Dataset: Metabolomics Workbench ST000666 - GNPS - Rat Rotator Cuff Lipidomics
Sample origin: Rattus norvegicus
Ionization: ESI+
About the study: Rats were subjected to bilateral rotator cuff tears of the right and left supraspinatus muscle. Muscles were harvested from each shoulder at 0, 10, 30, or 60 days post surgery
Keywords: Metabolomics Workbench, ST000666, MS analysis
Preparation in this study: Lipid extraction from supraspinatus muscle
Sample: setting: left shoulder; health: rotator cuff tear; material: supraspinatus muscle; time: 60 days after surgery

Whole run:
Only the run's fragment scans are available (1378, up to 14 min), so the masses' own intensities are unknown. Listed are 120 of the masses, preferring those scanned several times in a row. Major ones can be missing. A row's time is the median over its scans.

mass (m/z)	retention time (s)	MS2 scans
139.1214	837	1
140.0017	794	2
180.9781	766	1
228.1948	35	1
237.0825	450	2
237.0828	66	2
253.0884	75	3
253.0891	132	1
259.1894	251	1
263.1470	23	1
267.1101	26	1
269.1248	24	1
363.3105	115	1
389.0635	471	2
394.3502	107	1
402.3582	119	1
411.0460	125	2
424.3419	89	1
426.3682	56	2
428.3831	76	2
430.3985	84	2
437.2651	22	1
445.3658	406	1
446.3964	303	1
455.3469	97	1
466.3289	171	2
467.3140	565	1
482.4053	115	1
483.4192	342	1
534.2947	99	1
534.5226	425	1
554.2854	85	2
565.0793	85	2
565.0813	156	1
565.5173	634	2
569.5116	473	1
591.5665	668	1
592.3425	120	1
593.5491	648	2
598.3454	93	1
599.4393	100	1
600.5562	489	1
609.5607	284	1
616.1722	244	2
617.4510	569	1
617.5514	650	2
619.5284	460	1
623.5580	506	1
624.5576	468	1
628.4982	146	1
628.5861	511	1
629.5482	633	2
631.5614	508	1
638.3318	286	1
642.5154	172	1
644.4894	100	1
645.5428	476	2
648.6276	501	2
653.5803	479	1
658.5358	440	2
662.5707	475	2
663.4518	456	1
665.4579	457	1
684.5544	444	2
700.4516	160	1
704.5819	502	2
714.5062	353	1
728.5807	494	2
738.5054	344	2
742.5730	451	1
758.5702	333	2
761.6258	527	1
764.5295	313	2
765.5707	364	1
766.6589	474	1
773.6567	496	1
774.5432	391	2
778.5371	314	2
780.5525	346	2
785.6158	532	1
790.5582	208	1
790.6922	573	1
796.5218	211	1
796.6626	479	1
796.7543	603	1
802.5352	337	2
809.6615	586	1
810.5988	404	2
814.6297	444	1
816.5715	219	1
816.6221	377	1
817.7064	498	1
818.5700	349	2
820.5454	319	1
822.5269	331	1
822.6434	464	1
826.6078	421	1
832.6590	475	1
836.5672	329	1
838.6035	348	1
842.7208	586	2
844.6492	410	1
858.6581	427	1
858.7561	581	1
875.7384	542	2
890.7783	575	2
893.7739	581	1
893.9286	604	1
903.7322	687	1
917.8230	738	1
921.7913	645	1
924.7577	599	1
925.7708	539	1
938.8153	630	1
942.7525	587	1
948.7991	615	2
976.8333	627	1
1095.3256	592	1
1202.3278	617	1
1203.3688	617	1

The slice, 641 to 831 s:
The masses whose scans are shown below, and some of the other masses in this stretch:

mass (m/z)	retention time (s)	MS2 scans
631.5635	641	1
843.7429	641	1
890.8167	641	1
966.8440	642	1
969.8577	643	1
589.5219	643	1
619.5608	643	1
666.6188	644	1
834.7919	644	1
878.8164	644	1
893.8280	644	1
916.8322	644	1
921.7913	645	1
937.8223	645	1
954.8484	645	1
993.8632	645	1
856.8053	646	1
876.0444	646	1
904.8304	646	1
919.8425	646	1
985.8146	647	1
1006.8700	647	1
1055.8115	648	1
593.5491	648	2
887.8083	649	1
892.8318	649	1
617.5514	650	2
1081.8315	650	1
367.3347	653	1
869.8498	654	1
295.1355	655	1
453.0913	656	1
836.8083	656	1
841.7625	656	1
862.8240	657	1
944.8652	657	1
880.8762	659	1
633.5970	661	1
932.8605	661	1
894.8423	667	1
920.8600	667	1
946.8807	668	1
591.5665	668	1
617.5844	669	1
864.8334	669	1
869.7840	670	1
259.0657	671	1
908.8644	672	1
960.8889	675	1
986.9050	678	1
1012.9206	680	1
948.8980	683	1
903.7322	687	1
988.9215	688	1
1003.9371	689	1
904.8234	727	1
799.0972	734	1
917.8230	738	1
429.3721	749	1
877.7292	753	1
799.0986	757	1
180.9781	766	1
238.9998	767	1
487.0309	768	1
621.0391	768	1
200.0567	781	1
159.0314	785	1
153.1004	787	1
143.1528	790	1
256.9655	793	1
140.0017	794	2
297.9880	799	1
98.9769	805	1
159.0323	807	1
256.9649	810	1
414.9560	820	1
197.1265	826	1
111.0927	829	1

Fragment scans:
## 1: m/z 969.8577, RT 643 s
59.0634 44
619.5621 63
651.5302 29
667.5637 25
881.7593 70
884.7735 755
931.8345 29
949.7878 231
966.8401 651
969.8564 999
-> Ion formula probably C62H114NO6+. What was isolated is the M+1 isotope of that ion.

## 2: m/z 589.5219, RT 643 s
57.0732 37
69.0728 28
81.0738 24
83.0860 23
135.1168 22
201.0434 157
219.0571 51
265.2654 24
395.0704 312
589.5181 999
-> Small ions: 135.1168 C10H15+, 83.0860 C6H11+. No formula scored well. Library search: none.

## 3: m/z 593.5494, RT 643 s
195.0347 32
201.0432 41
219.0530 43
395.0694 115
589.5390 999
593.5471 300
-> Reads as inorganic or metal-containing ion. A better scan would help confirm this. (p = 0.78)

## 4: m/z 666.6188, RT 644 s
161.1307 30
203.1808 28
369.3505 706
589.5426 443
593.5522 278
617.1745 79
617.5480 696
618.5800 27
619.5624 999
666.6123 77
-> Ion formula C45H80NO2+; adduct and structure open.

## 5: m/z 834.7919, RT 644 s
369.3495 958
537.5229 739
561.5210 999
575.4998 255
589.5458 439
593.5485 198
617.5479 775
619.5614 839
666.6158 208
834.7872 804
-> Ion formula C53H104NO5+; adduct and structure open. (p = 0.99).
Peaks:
  369.3495 = C27H45+
  537.5229 = C35H69O3+
  561.5210 = C37H69O3+
  589.5458 = C38H71NO3+•
  593.5485 = C38H73O4+
  834.7872 = C53H104NO5+ precursor

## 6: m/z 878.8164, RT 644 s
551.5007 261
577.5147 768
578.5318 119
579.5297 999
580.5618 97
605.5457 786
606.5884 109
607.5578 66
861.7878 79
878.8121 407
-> Level 3: TG 52:1 | C55H104O6 | [M+NH4]+. Only the total of carbons and double bonds is known.
Peaks:
  551.5007 = C35H67O4+
  861.7878 = C55H105O6+ loss of NH3
  878.8121 = C55H108NO6+ precursor

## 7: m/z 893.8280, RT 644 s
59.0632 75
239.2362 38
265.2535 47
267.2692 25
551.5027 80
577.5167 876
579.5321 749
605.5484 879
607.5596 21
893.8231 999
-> Ion formula probably C56H110NO6+.

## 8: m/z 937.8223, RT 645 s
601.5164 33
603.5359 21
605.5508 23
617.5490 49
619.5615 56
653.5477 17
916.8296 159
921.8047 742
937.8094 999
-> Ion formula probably C61H109O6+. This ion alone may not settle the call.

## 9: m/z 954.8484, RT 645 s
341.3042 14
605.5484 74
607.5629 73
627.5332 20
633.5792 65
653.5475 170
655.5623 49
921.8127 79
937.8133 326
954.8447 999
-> Ion formula C61H112NO6+; adduct and structure open. (p = 1.00).
Peaks:
  341.3042 = C21H41O3+
  605.5484 = C39H73O4+
  607.5629 = C39H75O4+
  627.5332 = C41H71O4+
  633.5792 = C41H77O4+
  653.5475 = C43H73O4+
  655.5623 = C43H75O4+
  921.8127 = C60H107NO5+•
  954.8447 = C61H112NO6+ precursor

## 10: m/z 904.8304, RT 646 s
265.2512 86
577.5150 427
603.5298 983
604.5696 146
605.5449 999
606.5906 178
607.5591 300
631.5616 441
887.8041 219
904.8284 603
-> triacylglycerol; TG 54:2; C57H106O6; [M+NH4]+.
Peaks:
  265.2512 = C18H33O+
  604.5696 = C39H74NO3+
  887.8041 = C57H107O6+ loss of NH3
  904.8284 = C57H110NO6+ precursor

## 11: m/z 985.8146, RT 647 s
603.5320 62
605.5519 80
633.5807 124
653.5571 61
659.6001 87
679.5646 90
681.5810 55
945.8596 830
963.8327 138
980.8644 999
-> Ion formula C63H110NaO6+; adduct and structure open. This ion alone may not settle the call. Much of the strong signal is not assigned to this ion.

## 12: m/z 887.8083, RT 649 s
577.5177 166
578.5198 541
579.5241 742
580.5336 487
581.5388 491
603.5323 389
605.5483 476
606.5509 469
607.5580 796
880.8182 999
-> Elutes with scan 10, and together they fit one molecule, C57H106O6, as [M+NH4]+ there and [M+H]+ here. So this ion is probably C57H107O6+.

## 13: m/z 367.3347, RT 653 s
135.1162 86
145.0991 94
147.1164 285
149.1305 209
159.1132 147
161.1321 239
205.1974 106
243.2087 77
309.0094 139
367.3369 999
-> Ion formula C27H43+; adduct and structure open.

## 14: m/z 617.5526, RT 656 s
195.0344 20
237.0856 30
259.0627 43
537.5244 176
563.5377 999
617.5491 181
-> Tentative formulas, best first: C40H73O4+ 0.18. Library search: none.

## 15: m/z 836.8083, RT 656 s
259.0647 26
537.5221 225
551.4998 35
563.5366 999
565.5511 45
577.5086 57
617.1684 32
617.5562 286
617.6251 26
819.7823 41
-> Ion formula probably C53H106NO5+.
Peaks:
  537.5221 = C35H69O3+
  563.5366 = C37H71O3+
  819.7823 = C53H103O5+ loss of NH3

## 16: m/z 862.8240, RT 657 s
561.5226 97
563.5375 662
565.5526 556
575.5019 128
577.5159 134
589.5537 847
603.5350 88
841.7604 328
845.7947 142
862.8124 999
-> Level 3: C55H104O5 | [M+NH4]+ | TG O-52:2 or isomer. Sum composition; the individual chains are not resolved.
Peaks:
  561.5226 = C37H69O3+
  563.5375 = C37H71O3+
  577.5159 = C37H69O4+
  589.5537 = C39H73O3+
  845.7947 = C55H105O5+ loss of NH3

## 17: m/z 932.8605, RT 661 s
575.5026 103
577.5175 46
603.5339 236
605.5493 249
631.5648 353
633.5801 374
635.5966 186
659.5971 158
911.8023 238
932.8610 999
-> [M+NH4]+ of TG 56:2, C59H110O6 (rule-based lipid annotation).
Peaks:
  575.5026 = C37H67O4+
  577.5175 = C37H69O4+
  603.5339 = C39H71O4+
  605.5493 = C39H73O4+
  631.5648 = C41H75O4+
  633.5801 = C41H77O4+
  635.5966 = C41H79O4+
  659.5971 = C43H79O4+
  932.8610 = C59H114NO6+ precursor

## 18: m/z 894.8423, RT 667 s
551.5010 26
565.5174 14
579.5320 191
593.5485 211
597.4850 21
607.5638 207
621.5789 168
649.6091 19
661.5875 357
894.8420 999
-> [M+NH4]+ of TG 53:0, C56H108O6 (rule-based lipid annotation).
Peaks:
  551.5010 = C35H67O4+
  565.5174 = C36H69O4+
  579.5320 = C37H71O4+
  593.5485 = C38H73O4+
  607.5638 = C39H75O4+
  621.5789 = C40H77O4+
  649.6091 = C42H81O4+
  894.8420 = C56H112NO6+ precursor

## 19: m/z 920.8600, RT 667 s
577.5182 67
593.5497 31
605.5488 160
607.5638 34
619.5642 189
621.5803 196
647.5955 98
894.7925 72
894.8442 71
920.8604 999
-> Ion formula C58H114NO6+; adduct and structure open. (p = 1.00).
Peaks:
  577.5182 = C37H69O4+
  593.5497 = C38H73O4+
  605.5488 = C39H73O4+
  607.5638 = C39H75O4+
  619.5642 = C40H75O4+
  621.5803 = C40H77O4+
  647.5955 = C42H79O4+
  894.8442 = C56H112NO6+ loss of C2H2
  920.8604 = C58H114NO6+ precursor

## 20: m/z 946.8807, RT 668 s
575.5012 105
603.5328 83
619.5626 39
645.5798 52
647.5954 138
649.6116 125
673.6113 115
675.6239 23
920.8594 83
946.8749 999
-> Ion formula C60H116NO6+; adduct and structure open. (p = 1.00).
Peaks:
  575.5012 = C37H67O4+
  603.5328 = C39H71O4+
  619.5626 = C40H75O4+
  645.5798 = C42H77O4+
  647.5954 = C42H79O4+
  649.6116 = C42H81O4+
  673.6113 = C44H81O4+
  920.8594 = C58H114NO6+ loss of C2H2
  946.8749 = C60H116NO6+ precursor

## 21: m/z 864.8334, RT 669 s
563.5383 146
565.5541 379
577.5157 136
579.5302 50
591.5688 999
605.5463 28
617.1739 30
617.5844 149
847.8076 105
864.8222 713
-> Ion formula probably C55H110NO5+.
Peaks:
  563.5383 = C37H71O3+
  565.5541 = C37H73O3+
  591.5688 = C39H75O3+
  847.8076 = C55H107O5+ loss of NH3

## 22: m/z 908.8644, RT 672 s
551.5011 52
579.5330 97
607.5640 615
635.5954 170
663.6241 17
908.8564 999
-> Lipid: TG 54:0 (C57H110O6, [M+NH4]+). Only the total of carbons and double bonds is known.
Peaks:
  551.5011 = C35H67O4+
  579.5330 = C37H71O4+
  607.5640 = C39H75O4+
  635.5954 = C41H79O4+
  908.8564 = C57H114NO6+ precursor

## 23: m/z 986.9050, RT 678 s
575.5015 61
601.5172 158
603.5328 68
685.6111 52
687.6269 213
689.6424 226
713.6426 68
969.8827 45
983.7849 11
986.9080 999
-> triacylglycerol; TG 60:3; C63H116O6; [M+NH4]+. Only the total of carbons and double bonds is known.
Peaks:
  575.5015 = C37H67O4+
  601.5172 = C39H69O4+
  603.5328 = C39H71O4+
  685.6111 = C45H81O4+
  687.6269 = C45H83O4+
  689.6424 = C45H85O4+
  713.6426 = C47H85O4+
  969.8827 = C63H117O6+ loss of NH3
  986.9080 = C63H120NO6+ precursor

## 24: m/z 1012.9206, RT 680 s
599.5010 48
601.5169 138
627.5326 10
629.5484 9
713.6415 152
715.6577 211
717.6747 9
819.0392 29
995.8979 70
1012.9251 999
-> Lipid: TG 62:4 (C65H118O6, [M+NH4]+).
Peaks:
  599.5010 = C39H67O4+
  601.5169 = C39H69O4+
  627.5326 = C41H71O4+
  629.5484 = C41H73O4+
  713.6415 = C47H85O4+
  715.6577 = C47H87O4+
  717.6747 = C47H89O4+
  995.8979 = C65H119O6+ loss of NH3
  1012.9251 = C65H122NO6+ precursor

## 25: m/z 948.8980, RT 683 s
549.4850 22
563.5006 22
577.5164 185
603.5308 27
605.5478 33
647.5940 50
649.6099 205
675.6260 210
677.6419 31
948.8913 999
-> [M+NH4]+ of TG 57:1, C60H114O6 (rule-based lipid annotation). Only the total of carbons and double bonds is known.
Peaks:
  549.4850 = C35H65O4+
  563.5006 = C36H67O4+
  577.5164 = C37H69O4+
  605.5478 = C39H73O4+
  647.5940 = C42H79O4+
  649.6099 = C42H81O4+
  675.6260 = C44H83O4+
  677.6419 = C44H85O4+
  948.8913 = C60H118NO6+ precursor

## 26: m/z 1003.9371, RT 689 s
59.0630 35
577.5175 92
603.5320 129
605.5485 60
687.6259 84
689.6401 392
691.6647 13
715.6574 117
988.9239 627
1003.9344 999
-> Ion formula probably C63H123N2O6+. This ion alone may not settle the call. (p = 0.78)

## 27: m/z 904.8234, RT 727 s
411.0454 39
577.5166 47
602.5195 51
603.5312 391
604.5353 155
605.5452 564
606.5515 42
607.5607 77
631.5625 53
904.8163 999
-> Ion formula probably C57H108NO6+. What was isolated is the M+2 isotope of that ion.

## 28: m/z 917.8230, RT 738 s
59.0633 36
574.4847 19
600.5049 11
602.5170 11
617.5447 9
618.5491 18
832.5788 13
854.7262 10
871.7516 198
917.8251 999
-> Ion formula probably C57H109N2O6+. This ion alone may not settle the call.

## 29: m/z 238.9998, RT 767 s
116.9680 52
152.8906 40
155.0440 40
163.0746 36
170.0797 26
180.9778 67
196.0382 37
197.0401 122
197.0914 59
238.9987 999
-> No formula scored well. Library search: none.

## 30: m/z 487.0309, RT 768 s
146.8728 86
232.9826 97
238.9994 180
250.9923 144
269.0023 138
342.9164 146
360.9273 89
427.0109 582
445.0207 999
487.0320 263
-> Losses from the precursor: C2H2O to 445.0207, C2H4O2 to 427.0109. No formula scored well. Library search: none.

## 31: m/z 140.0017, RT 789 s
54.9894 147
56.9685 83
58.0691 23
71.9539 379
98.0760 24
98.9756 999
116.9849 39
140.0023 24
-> Reads as inorganic or metal-containing ion. (p = 0.80)

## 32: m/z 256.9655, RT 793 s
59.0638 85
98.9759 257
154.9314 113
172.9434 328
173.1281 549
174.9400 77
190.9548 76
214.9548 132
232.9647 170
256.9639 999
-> Reads as inorganic or metal-containing ion. (p = 0.80)

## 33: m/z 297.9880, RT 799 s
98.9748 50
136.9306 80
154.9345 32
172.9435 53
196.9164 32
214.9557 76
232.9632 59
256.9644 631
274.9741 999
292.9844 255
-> Reads as inorganic or metal-containing ion. (p = 0.80)

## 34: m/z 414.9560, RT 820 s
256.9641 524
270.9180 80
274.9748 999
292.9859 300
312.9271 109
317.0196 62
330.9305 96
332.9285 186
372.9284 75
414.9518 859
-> Reads as inorganic or metal-containing ion. (p = 0.80)

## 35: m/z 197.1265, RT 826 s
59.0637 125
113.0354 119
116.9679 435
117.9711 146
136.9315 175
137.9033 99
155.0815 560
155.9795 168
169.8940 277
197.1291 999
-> Ion C10H17N2O2+, likely [M+H]+ of C10H16N2O2; structure open.

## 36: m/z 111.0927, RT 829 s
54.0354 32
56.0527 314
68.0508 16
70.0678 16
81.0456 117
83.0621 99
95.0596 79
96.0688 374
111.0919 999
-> The ion at 56.0527 would be the monomer if this is a proton-bound dimer. Losses from the precursor: C2H4 to 83.0621. Small ions: 81.0456 C4H5N2+. No formula scored well. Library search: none.

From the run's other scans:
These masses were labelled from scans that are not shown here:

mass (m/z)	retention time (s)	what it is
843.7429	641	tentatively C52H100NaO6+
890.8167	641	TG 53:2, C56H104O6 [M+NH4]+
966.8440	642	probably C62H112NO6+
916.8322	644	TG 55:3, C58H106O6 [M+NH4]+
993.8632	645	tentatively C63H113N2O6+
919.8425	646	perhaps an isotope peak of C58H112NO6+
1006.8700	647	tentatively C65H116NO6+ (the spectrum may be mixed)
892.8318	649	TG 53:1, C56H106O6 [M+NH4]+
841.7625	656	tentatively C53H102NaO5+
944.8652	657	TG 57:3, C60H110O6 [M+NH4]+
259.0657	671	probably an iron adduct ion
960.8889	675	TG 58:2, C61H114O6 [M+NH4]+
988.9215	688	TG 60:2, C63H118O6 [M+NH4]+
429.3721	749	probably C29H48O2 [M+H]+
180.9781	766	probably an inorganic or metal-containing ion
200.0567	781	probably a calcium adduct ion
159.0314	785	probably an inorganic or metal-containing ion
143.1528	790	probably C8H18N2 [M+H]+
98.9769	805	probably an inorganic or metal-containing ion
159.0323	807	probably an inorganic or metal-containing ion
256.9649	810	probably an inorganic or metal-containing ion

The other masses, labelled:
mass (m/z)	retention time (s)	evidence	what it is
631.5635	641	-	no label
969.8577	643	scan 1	perhaps an isotope peak of C62H114NO6+
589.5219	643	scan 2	no label
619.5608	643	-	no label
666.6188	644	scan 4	probably C45H80NO2+
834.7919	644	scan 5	C53H104NO5+
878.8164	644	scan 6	TG 52:1, C55H104O6 [M+NH4]+
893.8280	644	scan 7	perhaps an isotope peak of C56H110NO6+
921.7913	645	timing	probably [M+Na]+ of the molecule that gives 916.8322 (TG 55:3)
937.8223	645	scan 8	tentatively C61H109O6+
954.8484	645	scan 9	C61H112NO6+
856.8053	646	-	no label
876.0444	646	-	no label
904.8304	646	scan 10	TG 54:2, C57H106O6 [M+NH4]+
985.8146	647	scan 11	probably C63H110NaO6+ (the spectrum may be mixed)
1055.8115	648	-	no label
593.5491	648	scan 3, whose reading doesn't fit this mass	no label
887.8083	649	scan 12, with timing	probably [M+H]+ of the molecule that gives 904.8304 (TG 54:2)
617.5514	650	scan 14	no label
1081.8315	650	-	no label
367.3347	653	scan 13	probably C27H43+
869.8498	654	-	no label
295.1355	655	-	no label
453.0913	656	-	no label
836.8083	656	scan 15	tentatively C53H106NO5+
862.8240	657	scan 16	tentatively TG O-52:2 or an isomer, C55H104O5 [M+NH4]+
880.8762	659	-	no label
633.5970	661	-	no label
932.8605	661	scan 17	TG 56:2, C59H110O6 [M+NH4]+
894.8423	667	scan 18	TG 53:0, C56H108O6 [M+NH4]+
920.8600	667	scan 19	C58H114NO6+
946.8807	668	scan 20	C60H116NO6+
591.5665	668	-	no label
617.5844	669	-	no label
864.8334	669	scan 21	tentatively C55H110NO5+
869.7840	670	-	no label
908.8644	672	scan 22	TG 54:0, C57H110O6 [M+NH4]+
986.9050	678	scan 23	TG 60:3, C63H116O6 [M+NH4]+
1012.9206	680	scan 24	TG 62:4, C65H118O6 [M+NH4]+
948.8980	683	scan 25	TG 57:1, C60H114O6 [M+NH4]+
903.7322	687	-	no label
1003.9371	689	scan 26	tentatively C63H123N2O6+
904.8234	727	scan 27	perhaps an isotope peak of C57H108NO6+
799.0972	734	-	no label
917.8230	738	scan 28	tentatively C57H109N2O6+
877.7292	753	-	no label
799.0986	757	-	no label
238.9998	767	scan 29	no label
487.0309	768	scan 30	no label
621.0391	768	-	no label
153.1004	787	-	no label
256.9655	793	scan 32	probably an inorganic or metal-containing ion
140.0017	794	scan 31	probably an inorganic or metal-containing ion
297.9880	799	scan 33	probably an inorganic or metal-containing ion
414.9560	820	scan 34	probably an inorganic or metal-containing ion
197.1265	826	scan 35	probably C10H16N2O2 [M+H]+
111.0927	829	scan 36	no label

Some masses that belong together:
- At 644 s, 2 masses probably come from one molecule, TG 55:3 (C58H106O6): 916.8322 [M+NH4]+ and 921.7913 [M+Na]+.
- At 646 s, 2 masses probably come from one molecule, TG 54:2 (C57H106O6): 904.8304 [M+NH4]+ and 887.8083 [M+H]+.